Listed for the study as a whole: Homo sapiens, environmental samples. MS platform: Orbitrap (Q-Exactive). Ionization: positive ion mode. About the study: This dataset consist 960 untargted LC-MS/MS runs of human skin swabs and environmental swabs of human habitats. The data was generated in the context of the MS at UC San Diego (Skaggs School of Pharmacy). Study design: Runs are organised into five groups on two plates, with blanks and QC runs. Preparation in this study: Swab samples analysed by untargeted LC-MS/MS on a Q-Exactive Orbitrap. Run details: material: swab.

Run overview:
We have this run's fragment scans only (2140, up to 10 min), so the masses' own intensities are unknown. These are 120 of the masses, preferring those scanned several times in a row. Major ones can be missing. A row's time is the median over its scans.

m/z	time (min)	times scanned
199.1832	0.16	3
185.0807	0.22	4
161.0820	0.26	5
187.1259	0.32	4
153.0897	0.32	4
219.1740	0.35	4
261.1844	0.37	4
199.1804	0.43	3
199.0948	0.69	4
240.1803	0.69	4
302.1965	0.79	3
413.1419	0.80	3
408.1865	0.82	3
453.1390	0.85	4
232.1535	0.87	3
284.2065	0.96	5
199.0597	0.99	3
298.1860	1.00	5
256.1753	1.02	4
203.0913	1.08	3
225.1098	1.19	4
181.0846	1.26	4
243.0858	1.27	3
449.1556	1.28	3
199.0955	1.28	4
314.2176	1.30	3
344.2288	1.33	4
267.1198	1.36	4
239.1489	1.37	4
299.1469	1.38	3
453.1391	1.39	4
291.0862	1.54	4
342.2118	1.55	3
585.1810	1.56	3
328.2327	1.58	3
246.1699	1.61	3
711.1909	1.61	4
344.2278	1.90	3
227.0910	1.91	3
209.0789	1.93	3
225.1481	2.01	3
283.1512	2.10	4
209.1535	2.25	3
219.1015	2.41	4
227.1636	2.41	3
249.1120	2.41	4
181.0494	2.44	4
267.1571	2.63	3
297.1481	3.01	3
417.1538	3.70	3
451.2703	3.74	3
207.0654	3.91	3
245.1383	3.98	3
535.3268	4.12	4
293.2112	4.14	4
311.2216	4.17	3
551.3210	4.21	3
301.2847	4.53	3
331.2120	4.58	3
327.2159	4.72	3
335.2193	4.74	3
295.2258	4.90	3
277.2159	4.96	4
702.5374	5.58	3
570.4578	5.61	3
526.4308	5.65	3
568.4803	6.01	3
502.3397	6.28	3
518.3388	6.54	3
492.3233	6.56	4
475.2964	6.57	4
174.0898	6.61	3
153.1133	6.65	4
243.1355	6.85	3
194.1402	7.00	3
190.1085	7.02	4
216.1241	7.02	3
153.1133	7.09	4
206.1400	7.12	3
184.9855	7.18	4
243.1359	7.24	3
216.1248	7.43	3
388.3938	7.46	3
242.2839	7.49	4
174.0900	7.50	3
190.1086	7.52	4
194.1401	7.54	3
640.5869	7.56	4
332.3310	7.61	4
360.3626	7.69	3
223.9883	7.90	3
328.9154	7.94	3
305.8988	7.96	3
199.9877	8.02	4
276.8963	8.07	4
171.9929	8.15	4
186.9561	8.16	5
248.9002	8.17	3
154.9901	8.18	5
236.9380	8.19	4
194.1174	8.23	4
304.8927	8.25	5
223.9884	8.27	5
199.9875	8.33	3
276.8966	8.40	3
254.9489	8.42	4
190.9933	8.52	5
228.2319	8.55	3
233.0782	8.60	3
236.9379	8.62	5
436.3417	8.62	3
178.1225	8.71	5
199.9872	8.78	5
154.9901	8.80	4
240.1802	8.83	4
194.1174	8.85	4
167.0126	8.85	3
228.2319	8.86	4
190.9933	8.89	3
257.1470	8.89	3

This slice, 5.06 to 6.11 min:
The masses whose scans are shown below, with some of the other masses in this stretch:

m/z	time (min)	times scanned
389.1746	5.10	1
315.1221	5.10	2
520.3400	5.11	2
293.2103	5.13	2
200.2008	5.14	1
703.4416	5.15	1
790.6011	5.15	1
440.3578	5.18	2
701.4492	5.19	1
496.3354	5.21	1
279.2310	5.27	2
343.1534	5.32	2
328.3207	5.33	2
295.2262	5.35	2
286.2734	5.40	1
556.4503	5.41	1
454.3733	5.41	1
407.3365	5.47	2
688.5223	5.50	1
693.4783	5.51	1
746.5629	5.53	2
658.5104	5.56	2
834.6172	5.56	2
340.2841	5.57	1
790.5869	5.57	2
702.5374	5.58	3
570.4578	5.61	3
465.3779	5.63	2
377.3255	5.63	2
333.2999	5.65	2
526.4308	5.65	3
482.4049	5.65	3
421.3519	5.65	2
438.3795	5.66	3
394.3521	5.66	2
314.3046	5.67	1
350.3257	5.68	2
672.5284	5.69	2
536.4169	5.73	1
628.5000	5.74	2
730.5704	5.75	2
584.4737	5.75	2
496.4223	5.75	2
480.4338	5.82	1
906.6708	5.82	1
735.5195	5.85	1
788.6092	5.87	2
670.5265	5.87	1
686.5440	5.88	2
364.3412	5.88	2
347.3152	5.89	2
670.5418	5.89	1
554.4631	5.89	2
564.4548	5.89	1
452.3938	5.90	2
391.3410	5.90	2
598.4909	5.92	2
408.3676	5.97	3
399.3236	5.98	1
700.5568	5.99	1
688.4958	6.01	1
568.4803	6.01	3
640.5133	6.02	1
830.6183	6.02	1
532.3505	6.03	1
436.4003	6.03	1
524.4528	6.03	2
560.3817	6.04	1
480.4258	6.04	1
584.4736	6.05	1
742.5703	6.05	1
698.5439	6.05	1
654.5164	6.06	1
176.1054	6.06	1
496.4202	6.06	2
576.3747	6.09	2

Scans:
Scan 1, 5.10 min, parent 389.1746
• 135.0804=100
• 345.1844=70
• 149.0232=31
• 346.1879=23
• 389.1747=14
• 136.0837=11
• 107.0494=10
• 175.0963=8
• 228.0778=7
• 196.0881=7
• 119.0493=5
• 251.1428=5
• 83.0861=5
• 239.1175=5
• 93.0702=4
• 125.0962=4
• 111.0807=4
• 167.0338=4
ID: Mass differences fit CO2 to 345.1844. Tentative formulas, best first: C25H25O4+, score 0.76. Assuming C25H25O4+: peaks explained: 345.1844 C24H25O2+, 251.1428 C18H19O+, 175.0963 C8H15O4+, 149.0232 C8H5O3+, 135.0804 C9H11O+, 125.0962 C8H13O+, 119.0493 C8H7O+, 107.0494 C7H7O+, 93.0702 C7H9+, 83.0861 C6H11+.

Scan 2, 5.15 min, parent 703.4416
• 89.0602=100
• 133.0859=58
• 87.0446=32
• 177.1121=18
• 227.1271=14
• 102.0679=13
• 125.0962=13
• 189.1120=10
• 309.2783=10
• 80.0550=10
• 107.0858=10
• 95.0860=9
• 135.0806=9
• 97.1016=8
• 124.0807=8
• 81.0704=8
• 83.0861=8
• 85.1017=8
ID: Tentative formulas, best first: C40H63O10+, score 0.69. Top candidate: [M+H]+ of C40H62O10. Assuming C40H63O10+: peaks explained: 309.2783 C20H37O2+, 227.1271 C12H19O4+, 189.1120 C9H17O4+, 135.0806 C9H11O+, 125.0962 C8H13O+, 107.0858 C8H11+, 97.1016 C7H13+, 95.0860 C7H11+, 87.0446 C4H7O2+, 85.1017 C6H13+, 83.0861 C6H11+, 81.0704 C6H9+.

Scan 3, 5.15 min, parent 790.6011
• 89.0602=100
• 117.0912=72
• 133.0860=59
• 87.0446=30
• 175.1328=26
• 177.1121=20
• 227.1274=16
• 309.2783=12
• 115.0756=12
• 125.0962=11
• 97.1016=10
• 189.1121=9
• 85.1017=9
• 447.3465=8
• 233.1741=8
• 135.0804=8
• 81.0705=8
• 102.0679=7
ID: Small ions: 125.0962 C8H13O+, 117.0912 C6H13O2+, 115.0756 C6H11O2+, 97.1016 C7H13+, 89.0602 C4H9O2+, 87.0446 C4H7O2+, 85.1017 C6H13+, 81.0705 C6H9+.

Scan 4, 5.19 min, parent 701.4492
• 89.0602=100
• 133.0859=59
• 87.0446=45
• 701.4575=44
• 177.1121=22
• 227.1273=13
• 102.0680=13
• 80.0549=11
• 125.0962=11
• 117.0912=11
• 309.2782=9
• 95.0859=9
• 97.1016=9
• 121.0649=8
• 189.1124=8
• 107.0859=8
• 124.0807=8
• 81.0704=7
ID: Small ions: 125.0962 C8H13O+, 121.0649 C8H9O+, 117.0912 C6H13O2+, 107.0859 C8H11+, 97.1016 C7H13+, 95.0859 C7H11+, 89.0602 C4H9O2+, 87.0446 C4H7O2+, 81.0704 C6H9+. Tentative formulas, best first: C37H65O12+, score 0.09.

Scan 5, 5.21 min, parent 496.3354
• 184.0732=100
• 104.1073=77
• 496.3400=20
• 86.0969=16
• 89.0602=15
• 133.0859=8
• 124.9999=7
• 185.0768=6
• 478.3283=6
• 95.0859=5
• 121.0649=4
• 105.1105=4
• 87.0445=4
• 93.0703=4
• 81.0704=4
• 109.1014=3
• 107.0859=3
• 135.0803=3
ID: Small ions: 104.1073 C5H14NO+, 89.0602 C4H9O2+, 86.0969 C5H12N+.

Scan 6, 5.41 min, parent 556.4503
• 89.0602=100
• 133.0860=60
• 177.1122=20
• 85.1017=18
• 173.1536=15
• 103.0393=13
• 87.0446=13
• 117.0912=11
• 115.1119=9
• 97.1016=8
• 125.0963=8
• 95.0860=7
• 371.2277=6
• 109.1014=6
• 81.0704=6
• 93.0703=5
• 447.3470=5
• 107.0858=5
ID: Small ions: 125.0963 C8H13O+, 117.0912 C6H13O2+, 115.1119 C7H15O+, 109.1014 C8H13+, 107.0858 C8H11+, 103.0393 C4H7O3+, 97.1016 C7H13+, 95.0860 C7H11+, 93.0703 C7H9+, 89.0602 C4H9O2+, 87.0446 C4H7O2+, 85.1017 C6H13+, 81.0704 C6H9+.

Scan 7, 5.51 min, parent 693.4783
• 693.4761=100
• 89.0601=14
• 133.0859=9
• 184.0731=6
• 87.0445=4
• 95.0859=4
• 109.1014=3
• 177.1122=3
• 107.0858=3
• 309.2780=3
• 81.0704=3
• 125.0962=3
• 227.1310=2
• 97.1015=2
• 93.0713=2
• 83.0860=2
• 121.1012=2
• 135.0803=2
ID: Small ions: 125.0962 C8H13O+, 121.1012 C9H13+, 109.1014 C8H13+, 107.0858 C8H11+, 97.1015 C7H13+, 95.0859 C7H11+, 89.0601 C4H9O2+, 87.0445 C4H7O2+, 83.0860 C6H11+, 81.0704 C6H9+. Tentative formulas, best first: C35H70N2O9P+, score 0.09.

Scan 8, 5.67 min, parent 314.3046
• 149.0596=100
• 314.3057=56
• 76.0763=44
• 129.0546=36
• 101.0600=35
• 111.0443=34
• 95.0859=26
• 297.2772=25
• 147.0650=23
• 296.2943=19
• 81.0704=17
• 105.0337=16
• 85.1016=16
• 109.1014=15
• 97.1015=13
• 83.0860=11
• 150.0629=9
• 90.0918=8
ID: Composition C19H40NO2+; not identified further.

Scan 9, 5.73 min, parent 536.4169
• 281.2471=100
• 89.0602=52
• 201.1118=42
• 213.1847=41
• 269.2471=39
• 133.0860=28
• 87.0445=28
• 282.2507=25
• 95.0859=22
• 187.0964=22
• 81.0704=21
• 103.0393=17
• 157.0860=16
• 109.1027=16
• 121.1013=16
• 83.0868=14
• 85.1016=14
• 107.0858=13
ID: C28H58NO8+; most likely C28H54O8 as [M+NH4]+. No structure assigned. Confidence 0.77.
Possible structures for C28H54O8 [M+NH4]+ (probability):
  CCCCCCC=CCCCCCCCC(=O)OCCOCCOCCOCCOCCOCCO (in silico) (0.20)
  none of these (0.80)
Peak assignments:
  81.0704 C6H9+
  85.1016 C6H13+
  87.0445 C4H7O2+
  95.0859 C7H11+
  103.0393 C4H7O3+
  107.0858 C8H11+
  121.1013 C9H13+
  157.0860 C8H13O3+
  187.0964 C9H15O4+
  201.1118 C10H17O4+
  213.1847 C13H25O2+
  269.2471 C17H33O2+
  281.2471 C18H33O2+

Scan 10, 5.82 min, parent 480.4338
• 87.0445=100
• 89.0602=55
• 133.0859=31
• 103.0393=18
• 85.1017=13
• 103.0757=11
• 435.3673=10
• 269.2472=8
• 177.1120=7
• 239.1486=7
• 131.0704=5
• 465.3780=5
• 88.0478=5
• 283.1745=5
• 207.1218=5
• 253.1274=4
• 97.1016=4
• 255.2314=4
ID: Small ions: 131.0704 C6H11O3+, 103.0757 C5H11O2+, 103.0393 C4H7O3+, 89.0602 C4H9O2+, 87.0445 C4H7O2+, 85.1017 C6H13+.

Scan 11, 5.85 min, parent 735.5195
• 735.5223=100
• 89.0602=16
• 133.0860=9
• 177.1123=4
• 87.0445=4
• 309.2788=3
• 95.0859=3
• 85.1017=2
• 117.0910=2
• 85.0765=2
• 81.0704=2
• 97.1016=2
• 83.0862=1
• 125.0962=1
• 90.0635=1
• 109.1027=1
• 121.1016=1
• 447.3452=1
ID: C37H76NaO12+; most likely C37H76O12 as [M+Na]+. No structure assigned. Another ion of the same compound would help confirm this. Confidence 0.75.
Peak assignments:
  81.0704 C6H9+
  83.0862 C6H11+
  85.1017 C6H13+
  87.0445 C4H7O2+
  89.0602 C4H9O2+
  95.0859 C7H11+
  97.1016 C7H13+
  117.0910 C6H13O2+
  121.1016 C9H13+
  125.0962 C8H13O+
  177.1123 C8H17O4+
  309.2788 C20H37O2+
  735.5223 precursor

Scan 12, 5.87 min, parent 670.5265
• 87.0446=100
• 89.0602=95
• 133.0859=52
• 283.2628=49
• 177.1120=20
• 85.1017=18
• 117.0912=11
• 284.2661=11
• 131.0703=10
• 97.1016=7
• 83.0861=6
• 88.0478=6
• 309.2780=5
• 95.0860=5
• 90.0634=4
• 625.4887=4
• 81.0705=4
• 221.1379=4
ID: Small ions: 131.0703 C6H11O3+, 117.0912 C6H13O2+, 97.1016 C7H13+, 89.0602 C4H9O2+, 87.0446 C4H7O2+, 85.1017 C6H13+, 83.0861 C6H11+. Tentative formulas, best first: C38H72NO8+, score 0.32.

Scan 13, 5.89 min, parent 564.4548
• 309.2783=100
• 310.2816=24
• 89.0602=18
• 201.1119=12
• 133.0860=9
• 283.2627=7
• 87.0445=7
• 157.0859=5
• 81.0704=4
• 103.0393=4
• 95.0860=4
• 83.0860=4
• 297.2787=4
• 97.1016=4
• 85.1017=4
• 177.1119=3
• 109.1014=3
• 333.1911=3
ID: Small ions: 89.0602 C4H9O2+, 87.0445 C4H7O2+.

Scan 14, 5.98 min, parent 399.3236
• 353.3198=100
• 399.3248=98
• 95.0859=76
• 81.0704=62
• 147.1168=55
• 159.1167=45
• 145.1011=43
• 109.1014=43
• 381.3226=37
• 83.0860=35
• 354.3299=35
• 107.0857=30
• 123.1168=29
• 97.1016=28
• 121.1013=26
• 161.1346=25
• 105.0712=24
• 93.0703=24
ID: Mass differences fit CH2O2 to 353.3198. Small ions: 159.1167 C12H15+, 147.1168 C11H15+, 145.1011 C11H13+, 123.1168 C9H15+, 121.1013 C9H13+, 109.1014 C8H13+, 107.0857 C8H11+, 97.1016 C7H13+, 95.0859 C7H11+, 93.0703 C7H9+, 83.0860 C6H11+, 81.0704 C6H9+.

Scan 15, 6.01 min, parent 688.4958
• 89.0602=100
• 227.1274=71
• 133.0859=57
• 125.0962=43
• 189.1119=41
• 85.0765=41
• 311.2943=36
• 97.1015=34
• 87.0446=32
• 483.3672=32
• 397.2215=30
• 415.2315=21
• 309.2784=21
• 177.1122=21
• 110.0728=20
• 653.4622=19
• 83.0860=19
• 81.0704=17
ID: Tentative composition C37H70NO10+.
Peak assignments:
  81.0704 C6H9+
  83.0860 C6H11+
  87.0446 C4H7O2+
  97.1015 C7H13+
  125.0962 C8H13O+
  189.1119 C9H17O4+
  227.1274 C12H19O4+
  309.2784 C20H37O2+
  311.2943 C20H39O2+
  415.2315 C21H35O8+
  483.3672 C28H51O6+
  653.4622 C37H65O9+ (H2O + NH3 lost)

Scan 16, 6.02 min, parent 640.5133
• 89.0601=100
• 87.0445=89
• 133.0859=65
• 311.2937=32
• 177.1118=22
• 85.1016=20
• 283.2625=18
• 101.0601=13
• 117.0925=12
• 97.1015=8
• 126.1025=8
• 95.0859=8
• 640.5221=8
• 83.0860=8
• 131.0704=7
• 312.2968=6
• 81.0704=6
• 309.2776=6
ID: Tentative composition C37H70NO7+. The call may need more than this one scan. Confidence 0.57.
Peak assignments:
  81.0704 C6H9+
  83.0860 C6H11+
  85.1016 C6H13+
  87.0445 C4H7O2+
  95.0859 C7H11+
  97.1015 C7H13+
  101.0601 C5H9O2+
  131.0704 C6H11O3+
  283.2625 C18H35O2+
  311.2937 C20H39O2+
  640.5221 precursor

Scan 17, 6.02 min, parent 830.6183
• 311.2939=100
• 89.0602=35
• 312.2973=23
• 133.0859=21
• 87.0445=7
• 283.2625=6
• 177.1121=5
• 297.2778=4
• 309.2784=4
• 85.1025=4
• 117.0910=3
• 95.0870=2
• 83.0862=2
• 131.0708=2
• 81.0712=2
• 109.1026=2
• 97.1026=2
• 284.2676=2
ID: Likely CCCCCCCCCCCCCCCCCC(=O)OCCOCCOCCOCCOCCOCCOCCOCCOCCOCCOCCOCCO or a close isomer (C42H84O14, [M+NH4]+). Confidence 0.72. Likely class: Fatty Acyls.
Peak assignments:
  87.0445 C4H7O2+
  89.0602 C4H9O2+
  177.1121 C8H17O4+
  283.2625 C18H35O2+
  311.2939 C20H39O2+

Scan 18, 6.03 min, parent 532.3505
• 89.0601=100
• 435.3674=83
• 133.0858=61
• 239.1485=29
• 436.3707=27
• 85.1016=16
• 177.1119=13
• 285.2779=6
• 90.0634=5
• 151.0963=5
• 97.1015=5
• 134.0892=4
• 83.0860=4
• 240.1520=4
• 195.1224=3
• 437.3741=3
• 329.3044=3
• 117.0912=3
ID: Tentatively CCCCCCCCCCCCCCOCCOCCOCCOCCOCCOS(=O)(=O)O or a related isomer (C24H50O9S, [M+NH4]+). Confidence 0.59. Likely class: Organic sulfuric acids and derivatives.
Peak assignments:
  85.1016 C6H13+
  89.0601 C4H9O2+
  97.1015 C7H13+
  151.0963 C6H15O4+
  177.1119 C8H17O4+
  239.1485 C10H23O6+
  285.2779 C18H37O2+
  435.3674 C24H51O6+ (H3NO3S lost)

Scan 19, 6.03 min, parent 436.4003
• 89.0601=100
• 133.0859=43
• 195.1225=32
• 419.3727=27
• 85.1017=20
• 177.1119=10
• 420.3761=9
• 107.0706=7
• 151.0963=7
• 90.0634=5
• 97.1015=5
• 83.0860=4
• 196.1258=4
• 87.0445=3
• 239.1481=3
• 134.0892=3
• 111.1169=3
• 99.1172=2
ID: Likely 2-[2-[2-(2-hexadecoxyethoxy)ethoxy]ethoxy]ethanol, CCCCCCCCCCCCCCCCOCCOCCOCCOCCO or a close isomer (C24H50O5, [M+NH4]+). Confidence 0.72. Likely class: Organooxygen compounds.
Peak assignments:
  85.1017 C6H13+
  97.1015 C7H13+
  107.0706 C4H11O3+
  151.0963 C6H15O4+
  195.1225 C8H19O5+
  419.3727 C24H51O5+ (NH3 lost)

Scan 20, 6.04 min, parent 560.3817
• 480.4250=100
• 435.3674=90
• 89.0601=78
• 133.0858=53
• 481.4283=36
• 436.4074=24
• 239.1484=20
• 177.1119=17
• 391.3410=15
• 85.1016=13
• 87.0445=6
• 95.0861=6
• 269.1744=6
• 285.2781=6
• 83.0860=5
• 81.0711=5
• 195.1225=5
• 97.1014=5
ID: Mass differences fit SO3 to 480.4250. Small ions: 97.1014 C7H13+, 95.0861 C7H11+, 89.0601 C4H9O2+, 87.0445 C4H7O2+, 85.1016 C6H13+, 83.0860 C6H11+.

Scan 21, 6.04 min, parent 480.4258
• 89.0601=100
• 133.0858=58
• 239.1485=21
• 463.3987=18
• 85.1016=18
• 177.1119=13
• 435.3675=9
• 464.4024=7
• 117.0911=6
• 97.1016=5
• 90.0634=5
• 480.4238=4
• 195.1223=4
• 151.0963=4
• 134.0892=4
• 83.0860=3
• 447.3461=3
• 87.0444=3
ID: Tentatively 2-[2-[2-[2-(2-hexadecoxyethoxy)ethoxy]ethoxy]ethoxy]ethanol, CCCCCCCCCCCCCCCCOCCOCCOCCOCCOCCO or a related isomer (C26H54O6, [M+NH4]+). Confidence 0.58.
Peak assignments:
  85.1016 C6H13+
  97.1016 C7H13+
  117.0911 C6H13O2+
  151.0963 C6H15O4+
  195.1223 C8H19O5+
  239.1485 C10H23O6+
  435.3675 C24H51O6+ (C2H7N lost)
  463.3987 C26H55O6+ (NH3 lost)
  480.4238 precursor

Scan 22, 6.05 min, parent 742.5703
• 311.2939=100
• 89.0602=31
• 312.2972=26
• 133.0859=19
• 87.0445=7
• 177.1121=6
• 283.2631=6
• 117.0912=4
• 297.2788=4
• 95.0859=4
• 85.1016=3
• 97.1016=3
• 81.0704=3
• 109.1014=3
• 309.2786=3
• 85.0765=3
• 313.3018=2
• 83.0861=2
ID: Tentatively CCCCCCCCCCCCCCCCCC(=O)OCCOCCOCCOCCOCCOCCOCCOCCOCCOCCO or a related isomer (C38H76O12, [M+NH4]+). Confidence 0.66. Likely class: Fatty Acyls.
Peak assignments:
  87.0445 C4H7O2+
  89.0602 C4H9O2+
  117.0912 C6H13O2+
  177.1121 C8H17O4+
  283.2631 C18H35O2+
  311.2939 C20H39O2+

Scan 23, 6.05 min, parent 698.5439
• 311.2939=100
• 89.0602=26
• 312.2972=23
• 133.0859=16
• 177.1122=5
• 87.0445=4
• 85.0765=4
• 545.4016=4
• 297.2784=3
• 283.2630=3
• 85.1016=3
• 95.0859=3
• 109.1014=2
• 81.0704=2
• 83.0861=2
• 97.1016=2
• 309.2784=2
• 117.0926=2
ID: Likely CCCCCCCCCCCCCCCCCC(=O)OCCOCCOCCOCCOCCOCCOCCOCCOCCO or a close isomer (C36H72O11, [M+NH4]+). Confidence 0.72. Likely class: Fatty Acyls.
Peak assignments:
  87.0445 C4H7O2+
  89.0602 C4H9O2+
  177.1122 C8H17O4+
  311.2939 C20H39O2+

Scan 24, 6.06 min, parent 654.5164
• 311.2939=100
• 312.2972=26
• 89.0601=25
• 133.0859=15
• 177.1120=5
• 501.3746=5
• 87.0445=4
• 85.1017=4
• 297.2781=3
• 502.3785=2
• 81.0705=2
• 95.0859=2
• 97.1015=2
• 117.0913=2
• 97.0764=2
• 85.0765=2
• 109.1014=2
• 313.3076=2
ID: Likely CCCCCCCCCCCCCCCCCC(=O)OCCOCCOCCOCCOCCOCCOCCOCCO or a close isomer (C34H68O10, [M+NH4]+). Confidence 0.72. Likely class: Fatty Acyls.
Peak assignments:
  311.2939 C20H39O2+

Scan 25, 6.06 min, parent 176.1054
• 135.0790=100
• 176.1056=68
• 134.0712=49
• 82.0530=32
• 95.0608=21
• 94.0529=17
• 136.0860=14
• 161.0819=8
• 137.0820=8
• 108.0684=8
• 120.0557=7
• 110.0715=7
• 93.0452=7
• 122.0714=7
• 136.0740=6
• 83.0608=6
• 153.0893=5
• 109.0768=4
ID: Small ions: 134.0712 C7H8N3+, 122.0714 C6H8N3+, 120.0557 C6H6N3+, 110.0715 C5H8N3+.

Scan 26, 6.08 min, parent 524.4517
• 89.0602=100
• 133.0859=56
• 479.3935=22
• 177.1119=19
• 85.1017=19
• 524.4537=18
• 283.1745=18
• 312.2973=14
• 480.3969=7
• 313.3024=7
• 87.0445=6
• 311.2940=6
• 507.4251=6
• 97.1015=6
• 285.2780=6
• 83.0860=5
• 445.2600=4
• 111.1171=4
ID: Tentatively CCCCCCCCCCCCCCCCOCCOCCOCCOCCOCCOCCO or a related isomer (C28H58O7, [M+NH4]+). Confidence 0.55. Likely class: Organooxygen compounds.
Peak assignments:
  83.0860 C6H11+
  85.1017 C6H13+
  87.0445 C4H7O2+
  97.1015 C7H13+
  111.1171 C8H15+
  283.1745 C12H27O7+
  285.2780 C18H37O2+
  479.3935 C26H55O7+ (C2H7N lost)
  507.4251 C28H59O7+ (NH3 lost)
  524.4537 precursor

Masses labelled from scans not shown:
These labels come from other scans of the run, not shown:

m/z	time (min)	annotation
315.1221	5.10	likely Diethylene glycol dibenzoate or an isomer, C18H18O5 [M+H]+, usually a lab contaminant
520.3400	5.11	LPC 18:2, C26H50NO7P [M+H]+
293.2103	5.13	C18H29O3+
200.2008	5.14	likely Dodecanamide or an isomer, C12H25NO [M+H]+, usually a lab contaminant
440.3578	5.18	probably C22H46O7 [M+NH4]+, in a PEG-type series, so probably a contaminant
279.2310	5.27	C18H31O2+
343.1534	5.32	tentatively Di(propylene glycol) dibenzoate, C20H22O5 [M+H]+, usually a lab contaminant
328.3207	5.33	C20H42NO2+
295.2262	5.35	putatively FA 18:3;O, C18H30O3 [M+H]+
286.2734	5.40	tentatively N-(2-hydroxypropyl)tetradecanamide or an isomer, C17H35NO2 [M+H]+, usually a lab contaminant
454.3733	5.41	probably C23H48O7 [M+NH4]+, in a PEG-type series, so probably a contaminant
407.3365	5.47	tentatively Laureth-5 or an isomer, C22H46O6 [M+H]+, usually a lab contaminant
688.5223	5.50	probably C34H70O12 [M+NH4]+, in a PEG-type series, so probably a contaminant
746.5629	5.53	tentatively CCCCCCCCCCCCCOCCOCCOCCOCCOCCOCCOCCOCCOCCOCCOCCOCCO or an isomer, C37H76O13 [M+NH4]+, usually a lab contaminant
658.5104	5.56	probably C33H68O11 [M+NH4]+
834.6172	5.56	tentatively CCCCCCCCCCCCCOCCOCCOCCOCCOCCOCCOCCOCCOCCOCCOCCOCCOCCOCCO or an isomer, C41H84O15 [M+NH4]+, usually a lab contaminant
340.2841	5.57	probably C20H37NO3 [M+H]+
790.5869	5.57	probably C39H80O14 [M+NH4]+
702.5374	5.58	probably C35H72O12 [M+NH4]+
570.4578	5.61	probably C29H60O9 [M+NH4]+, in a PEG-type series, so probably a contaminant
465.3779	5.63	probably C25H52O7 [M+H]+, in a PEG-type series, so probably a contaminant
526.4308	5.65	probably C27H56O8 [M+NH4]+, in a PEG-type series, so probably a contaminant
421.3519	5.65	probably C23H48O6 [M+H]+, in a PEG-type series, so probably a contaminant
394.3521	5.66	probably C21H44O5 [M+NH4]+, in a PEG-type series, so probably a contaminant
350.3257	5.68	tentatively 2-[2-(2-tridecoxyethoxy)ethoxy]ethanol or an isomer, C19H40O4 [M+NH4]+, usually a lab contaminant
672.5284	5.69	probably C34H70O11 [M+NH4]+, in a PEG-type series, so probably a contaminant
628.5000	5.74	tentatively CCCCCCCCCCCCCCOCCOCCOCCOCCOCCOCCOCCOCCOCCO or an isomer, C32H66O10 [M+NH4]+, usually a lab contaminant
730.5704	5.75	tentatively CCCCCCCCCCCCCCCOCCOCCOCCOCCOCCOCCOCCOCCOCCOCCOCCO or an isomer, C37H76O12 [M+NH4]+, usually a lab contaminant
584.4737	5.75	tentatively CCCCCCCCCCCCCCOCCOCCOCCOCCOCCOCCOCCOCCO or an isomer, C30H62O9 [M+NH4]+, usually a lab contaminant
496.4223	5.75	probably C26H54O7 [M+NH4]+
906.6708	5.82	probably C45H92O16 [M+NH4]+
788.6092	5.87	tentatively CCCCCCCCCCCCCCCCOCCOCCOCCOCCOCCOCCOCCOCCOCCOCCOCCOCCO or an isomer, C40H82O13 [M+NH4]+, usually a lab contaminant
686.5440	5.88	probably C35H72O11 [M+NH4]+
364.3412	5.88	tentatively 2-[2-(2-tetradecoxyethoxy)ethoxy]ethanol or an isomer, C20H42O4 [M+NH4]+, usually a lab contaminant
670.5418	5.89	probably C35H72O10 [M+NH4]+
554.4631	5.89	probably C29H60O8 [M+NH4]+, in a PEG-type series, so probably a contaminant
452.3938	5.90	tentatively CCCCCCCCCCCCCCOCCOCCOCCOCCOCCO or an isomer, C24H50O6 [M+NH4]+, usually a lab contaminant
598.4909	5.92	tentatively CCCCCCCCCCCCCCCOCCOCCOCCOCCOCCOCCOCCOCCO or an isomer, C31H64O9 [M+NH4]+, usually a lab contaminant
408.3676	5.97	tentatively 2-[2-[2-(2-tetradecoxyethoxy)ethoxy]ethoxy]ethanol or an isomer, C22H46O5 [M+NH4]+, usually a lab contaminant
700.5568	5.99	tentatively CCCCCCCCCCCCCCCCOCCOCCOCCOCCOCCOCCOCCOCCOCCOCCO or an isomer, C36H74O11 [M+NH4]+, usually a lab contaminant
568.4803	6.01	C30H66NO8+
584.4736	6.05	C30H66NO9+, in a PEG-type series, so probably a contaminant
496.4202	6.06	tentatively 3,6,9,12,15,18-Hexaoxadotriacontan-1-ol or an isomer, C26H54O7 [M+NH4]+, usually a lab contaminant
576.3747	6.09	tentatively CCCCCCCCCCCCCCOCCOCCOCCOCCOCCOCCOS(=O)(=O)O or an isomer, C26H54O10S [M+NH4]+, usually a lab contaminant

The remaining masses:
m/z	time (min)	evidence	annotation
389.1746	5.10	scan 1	not assigned
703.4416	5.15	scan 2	not assigned
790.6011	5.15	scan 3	not assigned
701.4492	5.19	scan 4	not assigned
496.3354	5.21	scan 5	not assigned
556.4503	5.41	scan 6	not assigned
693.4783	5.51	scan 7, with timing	probably [M+Na]+ of the molecule that gives 688.5223 (C34H70O12), in a PEG-type series, so probably a contaminant
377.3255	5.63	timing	probably [M+H]+ of the molecule that gives 394.3521 (C21H44O5), in a PEG-type series, so probably a contaminant
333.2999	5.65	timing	probably [M+H]+ of the molecule that gives 350.3257 (tentatively 2-[2-(2-tridecoxyethoxy)ethoxy]ethanol or an isomer), usually a lab contaminant
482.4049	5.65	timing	probably [M+NH4]+ of the molecule that gives 465.3779 (C25H52O7), in a PEG-type series, so probably a contaminant
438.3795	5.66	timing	probably [M+NH4]+ of the molecule that gives 421.3519 (C23H48O6), in a PEG-type series, so probably a contaminant
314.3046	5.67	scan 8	probably C19H40NO2+
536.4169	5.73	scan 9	probably C28H54O8 [M+NH4]+
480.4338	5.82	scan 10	not assigned
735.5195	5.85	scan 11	probably C37H76O12 [M+Na]+
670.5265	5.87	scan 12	not assigned
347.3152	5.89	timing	probably [M+H]+ of the molecule that gives 364.3412 (tentatively 2-[2-(2-tetradecoxyethoxy)ethoxy]ethanol or an isomer), usually a lab contaminant
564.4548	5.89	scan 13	not assigned
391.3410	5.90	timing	probably [M+H]+ of the molecule that gives 408.3676 (C22H46O5), usually a lab contaminant
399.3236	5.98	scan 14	not assigned
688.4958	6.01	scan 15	tentatively C37H70NO10+
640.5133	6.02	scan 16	tentatively C37H70NO7+
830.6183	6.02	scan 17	likely CCCCCCCCCCCCCCCCCC(=O)OCCOCCOCCOCCOCCOCCOCCOCCOCCOCCOCCOCCO or an isomer, C42H84O14 [M+NH4]+, usually a lab contaminant
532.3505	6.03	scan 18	tentatively CCCCCCCCCCCCCCOCCOCCOCCOCCOCCOS(=O)(=O)O or an isomer, C24H50O9S [M+NH4]+, usually a lab contaminant
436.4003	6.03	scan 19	likely 2-[2-[2-(2-hexadecoxyethoxy)ethoxy]ethoxy]ethanol or an isomer, C24H50O5 [M+NH4]+, usually a lab contaminant
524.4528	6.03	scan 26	tentatively CCCCCCCCCCCCCCCCOCCOCCOCCOCCOCCOCCO or an isomer, C28H58O7 [M+NH4]+, usually a lab contaminant
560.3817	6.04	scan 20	not assigned
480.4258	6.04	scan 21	tentatively 2-[2-[2-[2-(2-hexadecoxyethoxy)ethoxy]ethoxy]ethoxy]ethanol or an isomer, C26H54O6 [M+NH4]+, usually a lab contaminant
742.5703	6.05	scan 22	tentatively CCCCCCCCCCCCCCCCCC(=O)OCCOCCOCCOCCOCCOCCOCCOCCOCCOCCO or an isomer, C38H76O12 [M+NH4]+, usually a lab contaminant
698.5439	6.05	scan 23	likely CCCCCCCCCCCCCCCCCC(=O)OCCOCCOCCOCCOCCOCCOCCOCCOCCO or an isomer, C36H72O11 [M+NH4]+, usually a lab contaminant
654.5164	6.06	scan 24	likely CCCCCCCCCCCCCCCCCC(=O)OCCOCCOCCOCCOCCOCCOCCOCCO or an isomer, C34H68O10 [M+NH4]+, usually a lab contaminant
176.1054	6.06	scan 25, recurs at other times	not assigned (perhaps background, or a peak's tail)

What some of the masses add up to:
- At 5.50 min, 2 masses probably come from one molecule, C34H70O12, in a PEG-type series, so probably a contaminant: 688.5223 [M+NH4]+ and 693.4783 [M+Na]+.
- At 5.63 min, 2 masses probably come from one molecule, C25H52O7, in a PEG-type series, so probably a contaminant: 465.3779 [M+H]+ and 482.4049 [M+NH4]+.
- At 5.65 min, 2 masses probably come from one molecule, C23H48O6, in a PEG-type series, so probably a contaminant: 421.3519 [M+H]+ and 438.3795 [M+NH4]+.
- At 5.66 min, 2 masses probably come from one molecule, C21H44O5, in a PEG-type series, so probably a contaminant: 394.3521 [M+NH4]+ and 377.3255 [M+H]+.
- At 5.68 min, 2 masses probably come from one molecule, tentatively 2-[2-(2-tridecoxyethoxy)ethoxy]ethanol or an isomer (C19H40O4), usually a lab contaminant: 350.3257 [M+NH4]+ and 333.2999 [M+H]+.
- At 5.88 min, 2 masses probably come from one molecule, tentatively 2-[2-(2-tetradecoxyethoxy)ethoxy]ethanol or an isomer (C20H42O4), usually a lab contaminant: 364.3412 [M+NH4]+ and 347.3152 [M+H]+.
- At 5.97 min, 2 masses probably come from one molecule, tentatively 2-[2-[2-(2-tetradecoxyethoxy)ethoxy]ethoxy]ethanol or an isomer (C22H46O5), usually a lab contaminant: 408.3676 [M+NH4]+ and 391.3410 [M+H]+.